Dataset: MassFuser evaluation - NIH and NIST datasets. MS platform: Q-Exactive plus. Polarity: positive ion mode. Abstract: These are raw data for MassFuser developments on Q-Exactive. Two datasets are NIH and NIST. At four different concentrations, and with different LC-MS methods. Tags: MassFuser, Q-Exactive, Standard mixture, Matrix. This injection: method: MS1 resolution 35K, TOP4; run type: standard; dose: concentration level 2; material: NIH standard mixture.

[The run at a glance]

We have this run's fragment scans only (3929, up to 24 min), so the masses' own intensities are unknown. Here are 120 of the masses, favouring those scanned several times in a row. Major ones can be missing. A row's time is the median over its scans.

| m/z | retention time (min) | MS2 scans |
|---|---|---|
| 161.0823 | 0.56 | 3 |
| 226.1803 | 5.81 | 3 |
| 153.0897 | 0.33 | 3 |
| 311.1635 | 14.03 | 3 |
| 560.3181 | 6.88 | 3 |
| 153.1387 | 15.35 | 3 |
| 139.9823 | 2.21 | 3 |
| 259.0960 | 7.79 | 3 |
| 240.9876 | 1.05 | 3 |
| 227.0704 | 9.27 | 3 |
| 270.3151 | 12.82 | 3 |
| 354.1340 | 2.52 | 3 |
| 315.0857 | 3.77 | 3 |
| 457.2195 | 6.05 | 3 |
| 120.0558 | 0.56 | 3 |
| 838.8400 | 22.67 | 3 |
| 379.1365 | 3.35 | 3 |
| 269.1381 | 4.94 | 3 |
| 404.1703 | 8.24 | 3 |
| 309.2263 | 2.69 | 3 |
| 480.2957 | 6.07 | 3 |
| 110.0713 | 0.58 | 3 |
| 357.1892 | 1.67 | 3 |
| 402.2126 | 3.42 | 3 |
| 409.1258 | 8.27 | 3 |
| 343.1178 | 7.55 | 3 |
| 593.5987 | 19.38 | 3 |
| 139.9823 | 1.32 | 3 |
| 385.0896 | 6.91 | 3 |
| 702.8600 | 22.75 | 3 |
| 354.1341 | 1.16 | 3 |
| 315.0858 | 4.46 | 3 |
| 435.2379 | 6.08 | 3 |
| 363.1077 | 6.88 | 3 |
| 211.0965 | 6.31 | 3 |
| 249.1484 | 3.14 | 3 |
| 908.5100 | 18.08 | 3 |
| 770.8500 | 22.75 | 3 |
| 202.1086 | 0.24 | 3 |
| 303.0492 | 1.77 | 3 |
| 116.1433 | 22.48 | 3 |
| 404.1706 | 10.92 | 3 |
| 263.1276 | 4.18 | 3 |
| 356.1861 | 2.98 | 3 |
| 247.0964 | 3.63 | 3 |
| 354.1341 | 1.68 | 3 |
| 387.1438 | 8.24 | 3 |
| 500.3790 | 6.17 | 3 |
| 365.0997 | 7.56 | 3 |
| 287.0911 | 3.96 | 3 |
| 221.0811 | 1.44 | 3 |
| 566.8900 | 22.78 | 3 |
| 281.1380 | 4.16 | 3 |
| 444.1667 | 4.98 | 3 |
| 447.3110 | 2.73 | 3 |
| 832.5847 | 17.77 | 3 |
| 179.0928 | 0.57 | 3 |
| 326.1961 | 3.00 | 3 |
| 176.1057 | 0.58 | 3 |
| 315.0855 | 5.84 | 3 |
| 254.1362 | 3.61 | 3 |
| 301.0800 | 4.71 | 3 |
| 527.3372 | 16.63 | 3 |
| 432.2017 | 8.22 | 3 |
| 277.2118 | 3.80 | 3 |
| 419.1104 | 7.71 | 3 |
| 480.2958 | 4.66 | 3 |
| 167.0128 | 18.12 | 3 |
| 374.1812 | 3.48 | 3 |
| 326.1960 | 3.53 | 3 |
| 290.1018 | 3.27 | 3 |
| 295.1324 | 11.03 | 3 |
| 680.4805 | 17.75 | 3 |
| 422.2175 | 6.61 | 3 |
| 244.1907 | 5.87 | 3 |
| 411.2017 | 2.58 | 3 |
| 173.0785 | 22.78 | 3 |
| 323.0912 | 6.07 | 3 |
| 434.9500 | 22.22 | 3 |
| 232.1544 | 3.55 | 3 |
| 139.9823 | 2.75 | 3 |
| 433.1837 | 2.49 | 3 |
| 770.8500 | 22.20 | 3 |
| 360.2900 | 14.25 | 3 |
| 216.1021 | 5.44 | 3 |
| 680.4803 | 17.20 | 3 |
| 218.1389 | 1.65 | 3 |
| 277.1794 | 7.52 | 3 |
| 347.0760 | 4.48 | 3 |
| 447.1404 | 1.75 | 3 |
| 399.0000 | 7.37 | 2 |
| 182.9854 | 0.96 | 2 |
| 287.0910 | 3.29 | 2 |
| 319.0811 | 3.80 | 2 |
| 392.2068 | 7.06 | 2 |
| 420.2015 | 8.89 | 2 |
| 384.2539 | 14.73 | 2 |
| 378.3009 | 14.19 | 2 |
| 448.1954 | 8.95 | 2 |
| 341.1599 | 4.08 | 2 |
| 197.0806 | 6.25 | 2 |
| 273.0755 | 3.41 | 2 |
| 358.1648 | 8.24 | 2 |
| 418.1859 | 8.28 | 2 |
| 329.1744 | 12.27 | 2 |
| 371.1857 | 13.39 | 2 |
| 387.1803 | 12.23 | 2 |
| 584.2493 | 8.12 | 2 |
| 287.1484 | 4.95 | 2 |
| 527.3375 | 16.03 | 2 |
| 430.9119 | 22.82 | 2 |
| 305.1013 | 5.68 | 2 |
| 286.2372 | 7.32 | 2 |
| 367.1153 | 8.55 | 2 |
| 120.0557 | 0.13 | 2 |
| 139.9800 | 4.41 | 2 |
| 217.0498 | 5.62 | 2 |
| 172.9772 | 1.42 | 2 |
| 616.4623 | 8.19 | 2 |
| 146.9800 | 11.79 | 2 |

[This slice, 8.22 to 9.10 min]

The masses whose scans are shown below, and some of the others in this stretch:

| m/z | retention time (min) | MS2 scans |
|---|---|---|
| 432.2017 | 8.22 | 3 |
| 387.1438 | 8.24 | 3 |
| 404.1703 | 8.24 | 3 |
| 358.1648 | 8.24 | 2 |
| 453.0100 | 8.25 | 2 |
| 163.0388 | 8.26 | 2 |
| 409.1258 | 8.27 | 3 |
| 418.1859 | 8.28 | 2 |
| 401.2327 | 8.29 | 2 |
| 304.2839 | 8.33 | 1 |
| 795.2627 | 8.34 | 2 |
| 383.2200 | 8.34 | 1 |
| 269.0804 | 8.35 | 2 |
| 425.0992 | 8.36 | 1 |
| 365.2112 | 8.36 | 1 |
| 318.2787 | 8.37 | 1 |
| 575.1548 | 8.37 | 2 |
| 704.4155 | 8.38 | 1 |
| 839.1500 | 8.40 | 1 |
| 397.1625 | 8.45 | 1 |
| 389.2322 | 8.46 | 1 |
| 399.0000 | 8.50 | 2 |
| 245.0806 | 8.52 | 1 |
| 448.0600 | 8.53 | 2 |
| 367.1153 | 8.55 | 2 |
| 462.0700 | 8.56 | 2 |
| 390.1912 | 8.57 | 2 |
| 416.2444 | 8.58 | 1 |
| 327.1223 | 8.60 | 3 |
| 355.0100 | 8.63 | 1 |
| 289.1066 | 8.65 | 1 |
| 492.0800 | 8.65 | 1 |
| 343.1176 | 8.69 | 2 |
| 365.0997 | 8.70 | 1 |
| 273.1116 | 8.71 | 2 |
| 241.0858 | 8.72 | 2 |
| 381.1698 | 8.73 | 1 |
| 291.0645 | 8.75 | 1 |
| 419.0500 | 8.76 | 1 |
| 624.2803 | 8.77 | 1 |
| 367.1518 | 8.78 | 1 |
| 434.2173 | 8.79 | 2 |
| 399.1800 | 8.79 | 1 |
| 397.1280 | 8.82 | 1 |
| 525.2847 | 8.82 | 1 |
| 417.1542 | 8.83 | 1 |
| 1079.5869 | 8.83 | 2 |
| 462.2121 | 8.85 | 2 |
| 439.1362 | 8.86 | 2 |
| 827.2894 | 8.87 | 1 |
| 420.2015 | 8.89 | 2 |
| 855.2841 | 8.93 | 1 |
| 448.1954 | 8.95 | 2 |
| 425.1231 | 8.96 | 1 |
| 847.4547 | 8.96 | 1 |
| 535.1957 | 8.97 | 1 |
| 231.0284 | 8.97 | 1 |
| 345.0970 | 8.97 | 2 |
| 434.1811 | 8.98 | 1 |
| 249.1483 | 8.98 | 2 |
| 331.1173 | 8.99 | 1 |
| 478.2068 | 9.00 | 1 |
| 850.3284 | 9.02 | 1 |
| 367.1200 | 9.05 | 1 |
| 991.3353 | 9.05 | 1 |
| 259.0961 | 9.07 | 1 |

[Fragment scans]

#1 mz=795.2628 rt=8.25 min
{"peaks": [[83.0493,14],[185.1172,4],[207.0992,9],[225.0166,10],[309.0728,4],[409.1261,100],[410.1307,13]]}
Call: Ion formula C42H44NaO14+; adduct and structure open. (p = 1.00). Class: Coumarins and derivatives.
Peak assignments: 83.0493: C5H7O+; 185.1172: C10H17O3+; 207.0992: C10H16NaO3+; 225.0166: C11H6NaO4+; 409.1261: C21H22NaO7+

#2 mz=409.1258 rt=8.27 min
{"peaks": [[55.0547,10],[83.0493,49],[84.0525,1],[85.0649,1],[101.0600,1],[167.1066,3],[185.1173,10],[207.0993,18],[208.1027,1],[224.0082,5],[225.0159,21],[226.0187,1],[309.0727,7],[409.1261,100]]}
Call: [M+Na]+, C21H22O7, CC=C(C)C(=O)OC(COc1c2occc2cc2ccc(=O)oc12)C(C)(C)O, [3-hydroxy-3-methyl-1-(7-oxofuro[3,2-g]chromen-9-yl)oxybutan-2-yl] (Z)-2-methylbut-2-enoate [level 2] Ambiguous: [3-hydroxy-2-methyl-4-(7-oxofuro[3,2-g]chromen-9-yl)oxybutan-2-yl] (Z)-2-methylbut-2-enoate (CC=C(C)C(=O)OC(C)(C)C(O)COc1c2occc2cc2ccc(=O)oc12) fits too. (Coumarins and derivatives).
Peak assignments: 55.0547: C4H7+; 83.0493: C5H7O+; 85.0649: C5H9O+; 101.0600: C5H9O2+; 167.1066: C10H15O2+; 185.1173: C10H17O3+; 207.0993: C10H16NaO3+; 225.0159: C11H6NaO4+ loss of C10H16O3; 309.0727: C16H14NaO5+ loss of C5H8O2; 409.1261: precursor

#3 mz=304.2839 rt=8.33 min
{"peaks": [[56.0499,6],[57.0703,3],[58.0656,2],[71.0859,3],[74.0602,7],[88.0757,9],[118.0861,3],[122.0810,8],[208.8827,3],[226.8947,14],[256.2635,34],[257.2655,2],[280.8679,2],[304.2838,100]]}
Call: [M+H]+ of C17H37NO3; a weak lead is N,N-bis(2-hydroxyethyl)tridecan-1-amine oxide, CCCCCCCCCCCCC[N+]([O-])(CCO)CCO or something close to it. (p = 0.53). Class: Organonitrogen compounds.
Peak assignments: 56.0499: C3H6N+; 57.0703: C4H9+; 58.0656: C3H8N+; 71.0859: C5H11+; 74.0602: C3H8NO+; 88.0757: C4H10NO+; 118.0861: C5H12NO2+ loss of C12H26O; 122.0810: C4H12NO3+ loss of C13H26; 256.2635: C16H34NO+ loss of CH4O2; 304.2838: precursor

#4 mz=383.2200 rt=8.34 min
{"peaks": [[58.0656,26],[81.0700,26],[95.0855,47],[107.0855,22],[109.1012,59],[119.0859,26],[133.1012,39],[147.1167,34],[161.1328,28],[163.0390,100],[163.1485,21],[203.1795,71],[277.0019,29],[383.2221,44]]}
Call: Likely C=C1CCC2C(C)(C)C(O)CCC2(C)C1COc1ccc2ccc(=O)oc2c1 or a close isomer (C24H30O4, [M+H]+). (p = 0.72). Class: Coumarins and derivatives.
Peak assignments: 81.0700: C6H9+; 95.0855: C7H11+; 107.0855: C8H11+; 109.1012: C8H13+; 119.0859: C9H11+; 133.1012: C10H13+; 147.1167: C11H15+; 161.1328: C12H17+; 163.0390: C9H7O3+; 163.1485: C12H19+; 203.1795: C15H23+ loss of C9H8O4; 383.2221: precursor
Chance of each structure for C24H30O4 [M+H]+: C=C1CCC2C(C)(C)C(O)CCC2(C)C1COc1ccc2ccc(=O)oc2c1: 0.29; Farnesiferol B, C=C1CCC(O)C(C)(C)C1CCC(C)=CCOc1ccc2ccc(=O)oc2c1: 0.15; C=C1CC(C)(C)C2CC(O)CCC2(C)C1COc1ccc2ccc(=O)oc2c1: 0.07; CC1=CC2C(C)(C)CC(O)CC2(C)CC1COc1ccc2ccc(=O)oc2c1: 0.04; CC1=CCC2C(CCC(O)C2(C)C)C1(C)COc1ccc2ccc(=O)oc2c1: 0.04; none of these: 0.41

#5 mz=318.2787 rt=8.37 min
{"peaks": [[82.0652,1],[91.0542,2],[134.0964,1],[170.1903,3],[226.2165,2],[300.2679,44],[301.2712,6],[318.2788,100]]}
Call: C21H35NO, [M+H]+: Preussin or an isomer (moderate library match). CCCCCCCCCC1CC(O)C(Cc2ccccc2)N1C. (Organic nitrogen compounds / Organonitrogen compounds).
Peak assignments: 82.0652: C5H8N+; 91.0542: C7H7+; 134.0964: C9H12N+ loss of C12H24O; 170.1903: C11H24N+ loss of C10H12O; 226.2165: C14H28NO+ loss of C7H8; 300.2679: C21H34N+ loss of H2O; 318.2788: precursor

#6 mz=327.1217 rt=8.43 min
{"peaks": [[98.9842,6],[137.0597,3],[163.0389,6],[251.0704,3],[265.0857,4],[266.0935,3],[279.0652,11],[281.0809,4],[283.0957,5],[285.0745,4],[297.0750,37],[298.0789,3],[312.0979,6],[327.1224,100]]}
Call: Likely formula C19H18O5 ([M+H]+, ion C19H19O5+). (p = 0.94).
Peak assignments: 137.0597: C8H9O2+ loss of C11H10O3; 163.0389: C9H7O3+ loss of C10H12O2; 251.0704: C16H11O3+ loss of C3H8O2; 265.0857: C17H13O3+ loss of C2H6O2; 279.0652: C17H11O4+; 281.0809: C17H13O4+ loss of C2H6O; 283.0957: C17H15O4+ loss of C2H4O; 297.0750: C17H13O5+ loss of C2H6; 327.1224: precursor

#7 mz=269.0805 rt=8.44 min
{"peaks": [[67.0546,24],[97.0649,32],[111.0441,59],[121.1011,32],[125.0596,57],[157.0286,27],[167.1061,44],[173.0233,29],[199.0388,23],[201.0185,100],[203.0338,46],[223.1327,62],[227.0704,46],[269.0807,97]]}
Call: Ion formula C16H13O4+; adduct and structure open. (p = 1.00). Class: Coumarins and derivatives.
Peak assignments: 67.0546: C5H7+; 111.0441: C6H7O2+ loss of C10H6O2; 199.0388: C12H7O3+ loss of C4H6O; 203.0338: C11H7O4+ loss of C5H6; 227.0704: C14H11O3+ loss of C2H2O; 269.0807: precursor

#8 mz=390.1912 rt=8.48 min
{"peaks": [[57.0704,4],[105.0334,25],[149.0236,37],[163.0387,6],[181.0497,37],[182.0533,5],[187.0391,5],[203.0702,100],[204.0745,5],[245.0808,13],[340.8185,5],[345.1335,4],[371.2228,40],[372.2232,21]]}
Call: Likely formula C21H24O6 ([M+NH4]+, ion C21H28NO6+). (p = 0.92).
Peak assignments: 105.0334: C7H5O+; 149.0236: C8H5O3+; 163.0387: C9H7O3+; 181.0497: C9H9O4+; 187.0391: C11H7O3+; 203.0702: C12H11O3+ loss of C9H17NO3; 245.0808: C14H13O4+ loss of C7H15NO2; 345.1335: C19H21O6+ loss of C2H7N

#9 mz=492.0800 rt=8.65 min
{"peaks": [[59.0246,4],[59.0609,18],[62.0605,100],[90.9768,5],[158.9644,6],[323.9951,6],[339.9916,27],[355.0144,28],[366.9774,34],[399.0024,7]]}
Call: Fragments with one fitting formula: 62.0605 C2H8NO+, 59.0609 C2H7N2+. No formula scored well. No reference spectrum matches.

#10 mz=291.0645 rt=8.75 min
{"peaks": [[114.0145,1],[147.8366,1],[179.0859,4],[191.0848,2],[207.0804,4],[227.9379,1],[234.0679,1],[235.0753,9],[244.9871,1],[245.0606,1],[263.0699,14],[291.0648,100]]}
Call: Likely formula C18H10O4 ([M+H]+, ion C18H11O4+). (p = 0.90).
Peak assignments: 191.0848: C15H11+ loss of C3O4; 207.0804: C15H11O+ loss of C3O3; 235.0753: C16H11O2+ loss of C2O2; 245.0606: C17H9O2+ loss of CH2O2; 263.0699: C17H11O3+ loss of CO; 291.0648: precursor
Chance of each structure for C18H10O4 [M+H]+: 8-(2-oxochromen-8-yl)chromen-2-one, O=c1ccc2cccc(-c3cccc4ccc(=O)oc34)c2o1: 0.26; Lachnanthopyrone, O=C1C(O)=Cc2coc(=O)c3ccc(-c4ccccc4)c1c23: 0.07; 7-oxo-3-phenylfuro[3,2-g]chromene-5-carbaldehyde, O=Cc1cc(=O)oc2cc3occ(-c4ccccc4)c3cc12: 0.05; none of these: 0.62

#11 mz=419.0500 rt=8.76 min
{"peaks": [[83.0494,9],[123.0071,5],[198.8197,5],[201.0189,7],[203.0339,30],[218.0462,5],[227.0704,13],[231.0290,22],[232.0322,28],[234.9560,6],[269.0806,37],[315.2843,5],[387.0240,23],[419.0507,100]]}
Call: Mass differences fit CH4O to 387.0240. Fragments with one fitting formula: 83.0494 C5H7O+. No formula scored well. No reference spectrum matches.

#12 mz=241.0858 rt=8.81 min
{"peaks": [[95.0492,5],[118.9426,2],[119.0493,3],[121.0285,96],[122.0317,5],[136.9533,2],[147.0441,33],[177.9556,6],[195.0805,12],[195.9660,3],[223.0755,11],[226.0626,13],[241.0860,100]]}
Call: Ion formula C15H13O3+; adduct and structure open. (p = 1.00). Class: Linear 1,3-diarylpropanoids.
Peak assignments: 95.0492: C6H7O+ loss of C9H6O2; 121.0285: C7H5O2+ loss of C8H8O; 147.0441: C9H7O2+ loss of C6H6O; 195.0805: C14H11O+ loss of CH2O2; 223.0755: C15H11O2+ loss of H2O; 226.0626: C14H10O3+•; 241.0860: precursor

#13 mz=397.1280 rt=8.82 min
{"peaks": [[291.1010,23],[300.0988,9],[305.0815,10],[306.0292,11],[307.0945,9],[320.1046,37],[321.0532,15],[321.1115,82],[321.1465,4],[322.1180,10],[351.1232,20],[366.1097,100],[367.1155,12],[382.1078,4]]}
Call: Likely formula C22H20O7 ([M+H]+, ion C22H21O7+). (p = 0.82). Class: Lignan lactones.
Peak assignments: 291.1010: C19H15O3+ loss of C3H6O4; 305.0815: C19H13O4+ loss of C3H8O3; 320.1046: C20H16O4+•; 321.1115: C20H17O4+ loss of C2H4O3; 351.1232: C21H19O5+ loss of CH2O2; 366.1097: C21H18O6+•
Chance of each structure: COc1cc2c(c(OC)c1OC)-c1cc3c(cc1C=C1COC(=O)C1C2)OCO3 as [M+H]+ (in silico): 0.13; COc1cc2c(c(OC)c1OC)-c1cc3c(cc1C(O)C1COC(=O)C1C2)OCO3 as [M+H-H2O]+: 0.07; COc1cc2c(c(OC)c1OC)-c1cc3c(cc1C1C4COC(=O)C4C21)OCO3 as [M+H]+: 0.07; COc1cc2c(c(OC)c1OC)-c1cc3c(cc1C=C1C(=O)OCC1C2)OCO3 as [M+H]+ (in silico): 0.04; none of these: 0.69

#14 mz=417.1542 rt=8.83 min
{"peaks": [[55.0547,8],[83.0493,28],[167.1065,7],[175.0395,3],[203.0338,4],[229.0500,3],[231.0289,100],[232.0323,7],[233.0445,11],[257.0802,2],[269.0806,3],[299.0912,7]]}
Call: Level 2: [3-hydroxy-1-(4-methoxy-7-oxofuro[3,2-g]chromen-9-yl)oxy-3-methylbutan-2-yl] (E)-2-methylbut-2-enoate | C22H24O8 | [M+H]+ | CC=C(C)C(=O)OC(COc1c2occc2c(OC)c2ccc(=O)oc12)C(C)(C)O. Class: Phenylpropanoids and polyketides > Coumarins and derivatives.
Peak assignments: 55.0547: C4H7+ (piece *C(C)=CC); 83.0493: C5H7O+ (piece *C(=O)C(C)=CC); 167.1065: C10H15O2+; 175.0395: C10H7O3+; 203.0338: C11H7O4+; 229.0500: C13H9O4+ loss of C9H16O4; 231.0289: C12H7O5+ (piece *Oc1c2occc2c(OC)c2ccc(=O)oc12); 233.0445: C12H9O5+ (piece *Oc1c2occc2c(OC)c2ccc(=O)oc12); 257.0802: C15H13O4+ loss of C7H12O4; 299.0912: C17H15O5+ loss of C5H10O3

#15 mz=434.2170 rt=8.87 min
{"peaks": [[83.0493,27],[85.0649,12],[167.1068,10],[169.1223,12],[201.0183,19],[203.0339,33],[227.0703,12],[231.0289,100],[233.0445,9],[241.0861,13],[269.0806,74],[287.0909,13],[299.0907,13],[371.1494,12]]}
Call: Likely formula C23H28O7 ([M+NH4]+, ion C23H32NO7+). (p = 0.99). Class: Coumarins and derivatives.
Peak assignments: 83.0493: C5H7O+; 85.0649: C5H9O+; 167.1068: C10H15O2+; 169.1223: C10H17O2+; 203.0339: C11H7O4+; 227.0703: C14H11O3+; 231.0289: C12H7O5+; 233.0445: C12H9O5+; 241.0861: C15H13O3+ loss of C8H19NO4; 287.0909: C16H15O5+ loss of C7H17NO2; 371.1494: C21H23O6+
Chance of each structure for C23H28O7 [M+NH4]+: CCOC(C)(C)C(COc1c2occc2cc2ccc(=O)oc12)OC(=O)CC(C)C (in silico): 0.16; none of these: 0.84

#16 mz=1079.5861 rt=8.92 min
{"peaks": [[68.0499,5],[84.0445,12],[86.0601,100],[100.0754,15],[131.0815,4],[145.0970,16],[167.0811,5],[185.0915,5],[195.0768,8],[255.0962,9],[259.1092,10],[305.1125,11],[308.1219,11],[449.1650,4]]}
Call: C51H82N8O17, [M+H]+: Pneumocandin A0 or an isomer (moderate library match). CCC(C)CC(C)CCCCCCCCC(O)=NC1CC(O)C(O)N=C(O)C2C(O)C(C)CN2C(=O)C(C(O)CC(=N)O)N=C(O)C(C(O)C(O)c2ccc(O)cc2)N=C(O)C2CC(O)CN2C(=O)C(C(C)O)N=C1O The spectrum does not place double bonds or branches. Belongs to Carboxylic acids and derivatives.
Peak assignments: 84.0445: C4H6NO+; 86.0601: C4H8NO+; 100.0754: C5H10NO+; 131.0815: C5H11N2O2+; 145.0970: C6H13N2O2+; 167.0811: C8H11N2O2+; 185.0915: C8H13N2O3+; 195.0768: C9H11N2O3+; 305.1125: C15H17N2O5+

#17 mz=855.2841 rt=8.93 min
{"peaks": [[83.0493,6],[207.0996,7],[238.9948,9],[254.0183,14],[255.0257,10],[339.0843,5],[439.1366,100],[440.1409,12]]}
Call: Ion formula C44H48NaO16+; adduct and structure open. (p = 1.00). Class: Coumarins and derivatives.
Peak assignments: 83.0493: C5H7O+; 207.0996: C10H16NaO3+; 254.0183: C12H7NaO5+•; 255.0257: C12H8NaO5+; 339.0843: C17H16NaO6+; 439.1366: C22H24NaO8+

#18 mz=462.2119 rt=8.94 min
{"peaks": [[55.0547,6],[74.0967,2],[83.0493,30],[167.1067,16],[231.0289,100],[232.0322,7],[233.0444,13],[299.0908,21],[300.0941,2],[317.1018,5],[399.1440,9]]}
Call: Likely formula C24H28O8 ([M+NH4]+, ion C24H32NO8+). (p = 0.99). Class: Coumarins and derivatives.
Peak assignments: 55.0547: C4H7+; 83.0493: C5H7O+; 167.1067: C10H15O2+; 231.0289: C12H7O5+; 233.0444: C12H9O5+; 299.0908: C17H15O5+ loss of C7H17NO3; 317.1018: C17H17O6+ loss of C7H15NO2; 399.1440: C22H23O7+
Chance of each structure for C24H28O8 [M+NH4]+: CC=C(C)C(=O)OC(COc1c2occc2c(OC)c2ccc(=O)oc12)C(C)(C)OCC (in silico): 0.20; none of these: 0.80

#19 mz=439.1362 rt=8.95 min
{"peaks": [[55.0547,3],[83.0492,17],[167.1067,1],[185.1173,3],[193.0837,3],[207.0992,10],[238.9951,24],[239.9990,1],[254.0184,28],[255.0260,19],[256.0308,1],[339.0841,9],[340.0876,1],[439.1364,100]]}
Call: Appears at about the same time as scan 14, and together they fit one molecule, C22H24O8, as [M+H]+ there and [M+Na]+ here. That would make the ion C22H24NaO8+.
Peak assignments: 55.0547: C4H7+; 83.0492: C5H7O+; 167.1067: C10H15O2+; 185.1173: C10H17O3+; 193.0837: C9H14NaO3+; 207.0992: C10H16NaO3+; 254.0184: C12H7NaO5+•; 255.0260: C12H8NaO5+ loss of C10H16O3; 339.0841: C17H16NaO6+ loss of C5H8O2; 439.1364: precursor

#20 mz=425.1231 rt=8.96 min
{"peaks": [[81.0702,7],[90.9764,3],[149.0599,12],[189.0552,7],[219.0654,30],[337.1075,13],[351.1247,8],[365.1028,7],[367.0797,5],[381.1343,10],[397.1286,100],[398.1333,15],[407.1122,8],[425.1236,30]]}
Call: Ion formula C23H21O8+; adduct and structure open. (p = 1.00). Class: Isoflavonoids.
Peak assignments: 81.0702: C6H9+; 149.0599: C9H9O2+; 189.0552: C11H9O3+; 219.0654: C12H11O4+; 337.1075: C20H17O5+ loss of C3H4O3; 365.1028: C21H17O6+ loss of C2H4O2; 381.1343: C22H21O6+ loss of CO2; 397.1286: C22H21O7+ loss of CO; 407.1122: C23H19O7+ loss of H2O; 425.1236: precursor

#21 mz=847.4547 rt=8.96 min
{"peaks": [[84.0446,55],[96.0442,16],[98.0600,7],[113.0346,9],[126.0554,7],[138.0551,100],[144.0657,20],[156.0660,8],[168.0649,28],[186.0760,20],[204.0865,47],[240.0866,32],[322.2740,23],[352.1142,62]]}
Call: Tentative composition C39H67N4O16+. (p = 0.60).
Peak assignments: 84.0446: C4H6NO+; 96.0442: C5H6NO+; 98.0600: C5H8NO+; 113.0346: C4H5N2O2+; 126.0554: C6H8NO2+; 138.0551: C7H8NO2+; 144.0657: C6H10NO3+; 156.0660: C7H10NO3+; 168.0649: C8H10NO3+; 186.0760: C8H12NO4+; 204.0865: C8H14NO5+; 240.0866: C11H14NO5+; 322.2740: C20H36NO2+; 352.1142: C15H18N3O7+

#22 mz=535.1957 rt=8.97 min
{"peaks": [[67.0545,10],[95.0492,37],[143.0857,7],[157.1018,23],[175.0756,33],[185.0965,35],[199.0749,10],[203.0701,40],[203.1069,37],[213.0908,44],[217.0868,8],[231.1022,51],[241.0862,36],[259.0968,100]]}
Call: Ion formula C30H31O9+; adduct and structure open. (p = 0.98). Class: Naphthopyrans.
Peak assignments: 67.0545: C5H7+; 95.0492: C6H7O+; 143.0857: C11H11+; 157.1018: C12H13+; 175.0756: C11H11O2+; 185.0965: C13H13O+; 199.0749: C13H11O2+; 203.0701: C12H11O3+; 203.1069: C13H15O2+; 213.0908: C14H13O2+; 217.0868: C13H13O3+; 231.1022: C14H15O3+; 241.0862: C15H13O3+; 259.0968: C15H15O4+

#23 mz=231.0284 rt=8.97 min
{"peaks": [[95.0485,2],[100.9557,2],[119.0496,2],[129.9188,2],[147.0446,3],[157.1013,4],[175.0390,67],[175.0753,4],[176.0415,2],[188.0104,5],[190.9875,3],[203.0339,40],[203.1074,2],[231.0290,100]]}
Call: Ion formula C12H7O5+; adduct and structure open. (p = 1.00).
Peak assignments: 147.0446: C9H7O2+ loss of C3O3; 175.0390: C10H7O3+ loss of C2O2; 203.0339: C11H7O4+ loss of CO; 231.0290: precursor

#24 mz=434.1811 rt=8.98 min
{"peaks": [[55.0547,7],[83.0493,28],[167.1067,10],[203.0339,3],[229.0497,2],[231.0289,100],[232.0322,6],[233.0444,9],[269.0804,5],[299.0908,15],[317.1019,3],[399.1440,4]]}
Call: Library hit: [3-hydroxy-1-(4-methoxy-7-oxofuro[3,2-g]chromen-9-yl)oxy-3-methylbutan-2-yl] (E)-2-methylbut-2-enoate; C22H24O8; [M+NH4]+; CC=C(C)C(=O)OC(COc1c2occc2c(OC)c2ccc(=O)oc12)C(C)(C)O. Stereochemistry is not determined. Compound class: Phenylpropanoids and polyketides > Coumarins and derivatives.
Peak assignments: 55.0547: C4H7+ (piece *C(C)=CC); 83.0493: C5H7O+ (piece *C(=O)C(C)=CC); 167.1067: C10H15O2+; 229.0497: C13H9O4+; 231.0289: C12H7O5+ (piece *Oc1c2occc2c(OC)c2ccc(=O)oc12); 233.0444: C12H9O5+ (piece *Oc1c2occc2c(OC)c2ccc(=O)oc12); 299.0908: C17H15O5+ loss of C5H13NO3

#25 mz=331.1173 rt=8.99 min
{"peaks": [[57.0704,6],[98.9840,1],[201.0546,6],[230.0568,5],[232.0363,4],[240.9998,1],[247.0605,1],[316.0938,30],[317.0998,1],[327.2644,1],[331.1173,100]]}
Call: [M+H]+ of C18H18O6; a weak lead is CCC(C)C(=O)OCc1cc(=O)c2c(OC)c3ccoc3cc2o1 or something close to it. (p = 0.51). Class: Benzopyrans.
Peak assignments: 57.0704: C4H9+; 201.0546: C12H9O3+ loss of C6H10O3; 230.0568: C13H10O4+•; 232.0363: C12H8O5+•; 316.0938: C17H16O6+•; 331.1173: precursor
Chance of each structure for C18H18O6 [M+H]+: CCC(C)C(=O)OCc1cc(=O)c2c(OC)c3ccoc3cc2o1: 0.41; COc1c2ccoc2cc2oc(COC(=O)CC(C)C)cc(=O)c12 (in silico): 0.08; none of these: 0.51

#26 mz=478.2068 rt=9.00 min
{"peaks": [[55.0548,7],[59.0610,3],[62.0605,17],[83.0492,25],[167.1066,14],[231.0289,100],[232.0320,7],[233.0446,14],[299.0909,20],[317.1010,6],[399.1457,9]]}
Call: Likely formula C24H28O9 ([M+NH4]+, ion C24H32NO9+). (p = 0.98). Class: Coumarins and derivatives.
Peak assignments: 55.0548: C4H7+; 83.0492: C5H7O+; 167.1066: C10H15O2+; 231.0289: C12H7O5+; 233.0446: C12H9O5+; 299.0909: C17H15O5+ loss of C7H17NO4; 317.1010: C17H17O6+ loss of C7H15NO3; 399.1457: C22H23O7+

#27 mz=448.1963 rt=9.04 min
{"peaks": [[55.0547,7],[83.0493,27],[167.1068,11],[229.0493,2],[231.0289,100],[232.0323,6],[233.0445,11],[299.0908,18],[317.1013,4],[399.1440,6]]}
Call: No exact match. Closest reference: [3-hydroxy-1-(4-methoxy-7-oxofuro[3,2-g]chromen-9-yl)oxy-3-methylbutan-2-yl] (E)-2-methylbut-2-enoate, CC=C(C)C(=O)OC(COc1c2occc2c(OC)c2ccc(=O)oc12)C(C)(C)O ([M+NH4]+ 434.1809), shifted by +14.0157 (+CH2). Formula C23H26O8, [M+NH4]+. Most simply one more CH2 (methylated form or homolog), position undetermined. The link is tentative.
Peak assignments: 55.0547: C4H7+; 83.0493: C5H7O+; 167.1068: C10H15O2+; 229.0493: C13H9O4+; 231.0289: C12H7O5+; 233.0445: C12H9O5+; 299.0908: C17H15O5+ loss of C6H15NO3; 317.1013: C17H17O6+ loss of C6H13NO2; 399.1440: C22H23O7+

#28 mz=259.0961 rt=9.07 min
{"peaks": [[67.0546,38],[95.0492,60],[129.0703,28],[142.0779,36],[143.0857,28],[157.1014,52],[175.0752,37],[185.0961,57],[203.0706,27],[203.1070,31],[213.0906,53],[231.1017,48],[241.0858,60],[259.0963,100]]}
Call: Ion formula C15H15O4+; adduct and structure open. (p = 1.00).
Peak assignments: 67.0546: C5H7+ loss of C10H8O4; 95.0492: C6H7O+ loss of C9H8O3; 129.0703: C10H9+ loss of C5H6O4; 142.0779: C11H10+•; 143.0857: C11H11+ loss of C4H4O4; 157.1014: C12H13+ loss of C3H2O4; 175.0752: C11H11O2+ loss of C4H4O2; 185.0961: C13H13O+ loss of C2H2O3; 203.0706: C12H11O3+ loss of C3H4O; 203.1070: C13H15O2+ loss of C2O2; 213.0906: C14H13O2+ loss of CH2O2; 231.1017: C14H15O3+ loss of CO; 241.0858: C15H13O3+ loss of H2O; 259.0963: precursor

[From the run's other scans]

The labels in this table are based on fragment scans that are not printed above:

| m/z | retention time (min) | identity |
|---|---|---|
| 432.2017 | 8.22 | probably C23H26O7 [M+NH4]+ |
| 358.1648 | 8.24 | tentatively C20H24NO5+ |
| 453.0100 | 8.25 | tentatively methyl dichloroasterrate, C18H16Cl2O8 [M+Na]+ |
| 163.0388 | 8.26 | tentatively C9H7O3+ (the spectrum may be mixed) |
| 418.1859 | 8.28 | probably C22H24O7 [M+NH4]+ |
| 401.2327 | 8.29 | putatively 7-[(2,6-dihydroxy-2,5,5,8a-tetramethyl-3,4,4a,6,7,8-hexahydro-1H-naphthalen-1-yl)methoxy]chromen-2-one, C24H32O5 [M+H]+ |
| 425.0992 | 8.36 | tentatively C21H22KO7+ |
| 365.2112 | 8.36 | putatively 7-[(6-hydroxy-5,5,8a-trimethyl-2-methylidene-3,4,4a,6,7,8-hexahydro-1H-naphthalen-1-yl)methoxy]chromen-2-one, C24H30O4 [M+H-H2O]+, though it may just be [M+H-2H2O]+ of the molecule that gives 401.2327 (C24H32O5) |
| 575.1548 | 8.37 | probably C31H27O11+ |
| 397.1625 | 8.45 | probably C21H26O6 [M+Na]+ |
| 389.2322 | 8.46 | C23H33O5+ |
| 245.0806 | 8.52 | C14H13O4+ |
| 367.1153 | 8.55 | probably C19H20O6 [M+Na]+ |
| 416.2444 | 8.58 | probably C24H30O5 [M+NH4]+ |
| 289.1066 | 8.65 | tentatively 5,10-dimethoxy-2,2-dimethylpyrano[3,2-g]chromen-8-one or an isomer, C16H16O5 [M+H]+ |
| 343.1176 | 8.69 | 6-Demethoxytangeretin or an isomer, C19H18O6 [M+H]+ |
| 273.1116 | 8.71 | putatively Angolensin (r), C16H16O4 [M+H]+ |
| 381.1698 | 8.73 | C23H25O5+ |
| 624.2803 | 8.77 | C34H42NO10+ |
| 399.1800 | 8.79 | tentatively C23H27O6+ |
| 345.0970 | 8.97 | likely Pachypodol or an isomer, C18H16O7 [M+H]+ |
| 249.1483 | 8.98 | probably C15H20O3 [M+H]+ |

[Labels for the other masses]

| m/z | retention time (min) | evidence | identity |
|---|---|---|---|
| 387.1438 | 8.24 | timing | probably [M+H]+ of the molecule that gives 409.1258 (C21H22O7) |
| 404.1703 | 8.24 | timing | probably [M+NH4]+ of the molecule that gives 409.1258 (C21H22O7) |
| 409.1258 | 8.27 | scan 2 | putatively [3-hydroxy-3-methyl-1-(7-oxofuro[3,2-g]chromen-9-yl)oxybutan-2-yl] (Z)-2-methylbut-2-enoate or an isomer, C21H22O7 [M+Na]+ |
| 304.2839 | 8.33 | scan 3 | tentatively N,N-bis(2-hydroxyethyl)tridecan-1-amine oxide or an isomer, C17H37NO3 [M+H]+, usually a lab contaminant |
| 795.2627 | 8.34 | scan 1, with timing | probably [2M+Na]+ of the molecule that gives 409.1258 (C21H22O7) |
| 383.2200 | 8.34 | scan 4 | likely C=C1CCC2C(C)(C)C(O)CCC2(C)C1COc1ccc2ccc(=O)oc2c1 or an isomer, C24H30O4 [M+H]+ |
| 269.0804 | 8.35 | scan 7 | C16H13O4+ |
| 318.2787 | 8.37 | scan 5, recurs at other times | tentatively Preussin or an isomer, C21H35NO [M+H]+ (perhaps background, or a peak's tail) |
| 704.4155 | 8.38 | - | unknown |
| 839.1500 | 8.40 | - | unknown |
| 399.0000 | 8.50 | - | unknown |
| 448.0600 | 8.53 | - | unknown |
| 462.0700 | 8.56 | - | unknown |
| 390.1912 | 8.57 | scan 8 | probably C21H24O6 [M+NH4]+ |
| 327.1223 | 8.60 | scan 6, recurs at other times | probably C19H18O5 [M+H]+ (perhaps background, or a peak's tail) |
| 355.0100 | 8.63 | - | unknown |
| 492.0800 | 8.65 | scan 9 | unknown |
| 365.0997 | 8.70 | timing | probably [M+Na]+ of the molecule that gives 343.1176 (6-Demethoxytangeretin or an isomer) |
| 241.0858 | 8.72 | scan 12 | C15H13O3+ |
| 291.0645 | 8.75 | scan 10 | probably C18H10O4 [M+H]+ |
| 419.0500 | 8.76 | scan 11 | unknown |
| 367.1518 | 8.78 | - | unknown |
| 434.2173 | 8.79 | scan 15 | probably C23H28O7 [M+NH4]+ |
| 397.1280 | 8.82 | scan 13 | probably C22H20O7 [M+H]+ |
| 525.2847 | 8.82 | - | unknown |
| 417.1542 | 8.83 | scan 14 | putatively [3-hydroxy-1-(4-methoxy-7-oxofuro[3,2-g]chromen-9-yl)oxy-3-methylbutan-2-yl] (E)-2-methylbut-2-enoate, C22H24O8 [M+H]+ |
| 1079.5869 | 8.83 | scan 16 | tentatively Pneumocandin A0 or an isomer, C51H82N8O17 [M+H]+ |
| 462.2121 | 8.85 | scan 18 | probably C24H28O8 [M+NH4]+ |
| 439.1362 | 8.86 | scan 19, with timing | probably [M+Na]+ of the molecule that gives 417.1542 (C22H24O8) |
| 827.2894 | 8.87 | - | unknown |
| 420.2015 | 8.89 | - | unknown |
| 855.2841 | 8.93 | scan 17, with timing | probably [2M+Na]+ of the molecule that gives 434.1811 (C22H24O8) |
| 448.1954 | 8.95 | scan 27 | probably C23H26O8 [M+NH4]+ |
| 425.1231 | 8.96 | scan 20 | C23H21O8+ |
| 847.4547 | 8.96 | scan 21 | tentatively C39H67N4O16+ |
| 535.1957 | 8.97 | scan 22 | C30H31O9+ |
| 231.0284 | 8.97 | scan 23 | C12H7O5+ |
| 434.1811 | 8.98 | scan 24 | putatively [3-hydroxy-1-(4-methoxy-7-oxofuro[3,2-g]chromen-9-yl)oxy-3-methylbutan-2-yl] (E)-2-methylbut-2-enoate, C22H24O8 [M+NH4]+ |
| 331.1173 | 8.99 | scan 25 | tentatively CCC(C)C(=O)OCc1cc(=O)c2c(OC)c3ccoc3cc2o1 or an isomer, C18H18O6 [M+H]+ |
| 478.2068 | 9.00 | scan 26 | probably C24H28O9 [M+NH4]+ |
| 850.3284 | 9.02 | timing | probably [2M+NH4]+ of the molecule that gives 434.1811 (C22H24O8) |
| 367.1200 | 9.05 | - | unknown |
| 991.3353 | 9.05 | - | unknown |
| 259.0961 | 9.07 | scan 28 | C15H15O4+ |

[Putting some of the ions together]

- At 8.27 min, 4 masses probably come from one molecule, putatively [3-hydroxy-3-methyl-1-(7-oxofuro[3,2-g]chromen-9-yl)oxybutan-2-yl] (Z)-2-methylbut-2-enoate or an isomer (C21H22O7): 409.1258 [M+Na]+, 387.1438 [M+H]+, 404.1703 [M+NH4]+ and 795.2627 [2M+Na]+.
- At 8.69 min, 2 masses probably come from one molecule, 6-Demethoxytangeretin or an isomer (C19H18O6): 343.1176 [M+H]+ and 365.0997 [M+Na]+.
- At 8.83 min, 2 masses probably come from one molecule, putatively [3-hydroxy-1-(4-methoxy-7-oxofuro[3,2-g]chromen-9-yl)oxy-3-methylbutan-2-yl] (E)-2-methylbut-2-enoate (C22H24O8): 417.1542 [M+H]+ and 439.1362 [M+Na]+.
- At 8.98 min, 3 masses probably come from one molecule, putatively [3-hydroxy-1-(4-methoxy-7-oxofuro[3,2-g]chromen-9-yl)oxy-3-methylbutan-2-yl] (E)-2-methylbut-2-enoate (C22H24O8): 434.1811 [M+NH4]+, 855.2841 [2M+Na]+ and 850.3284 [2M+NH4]+.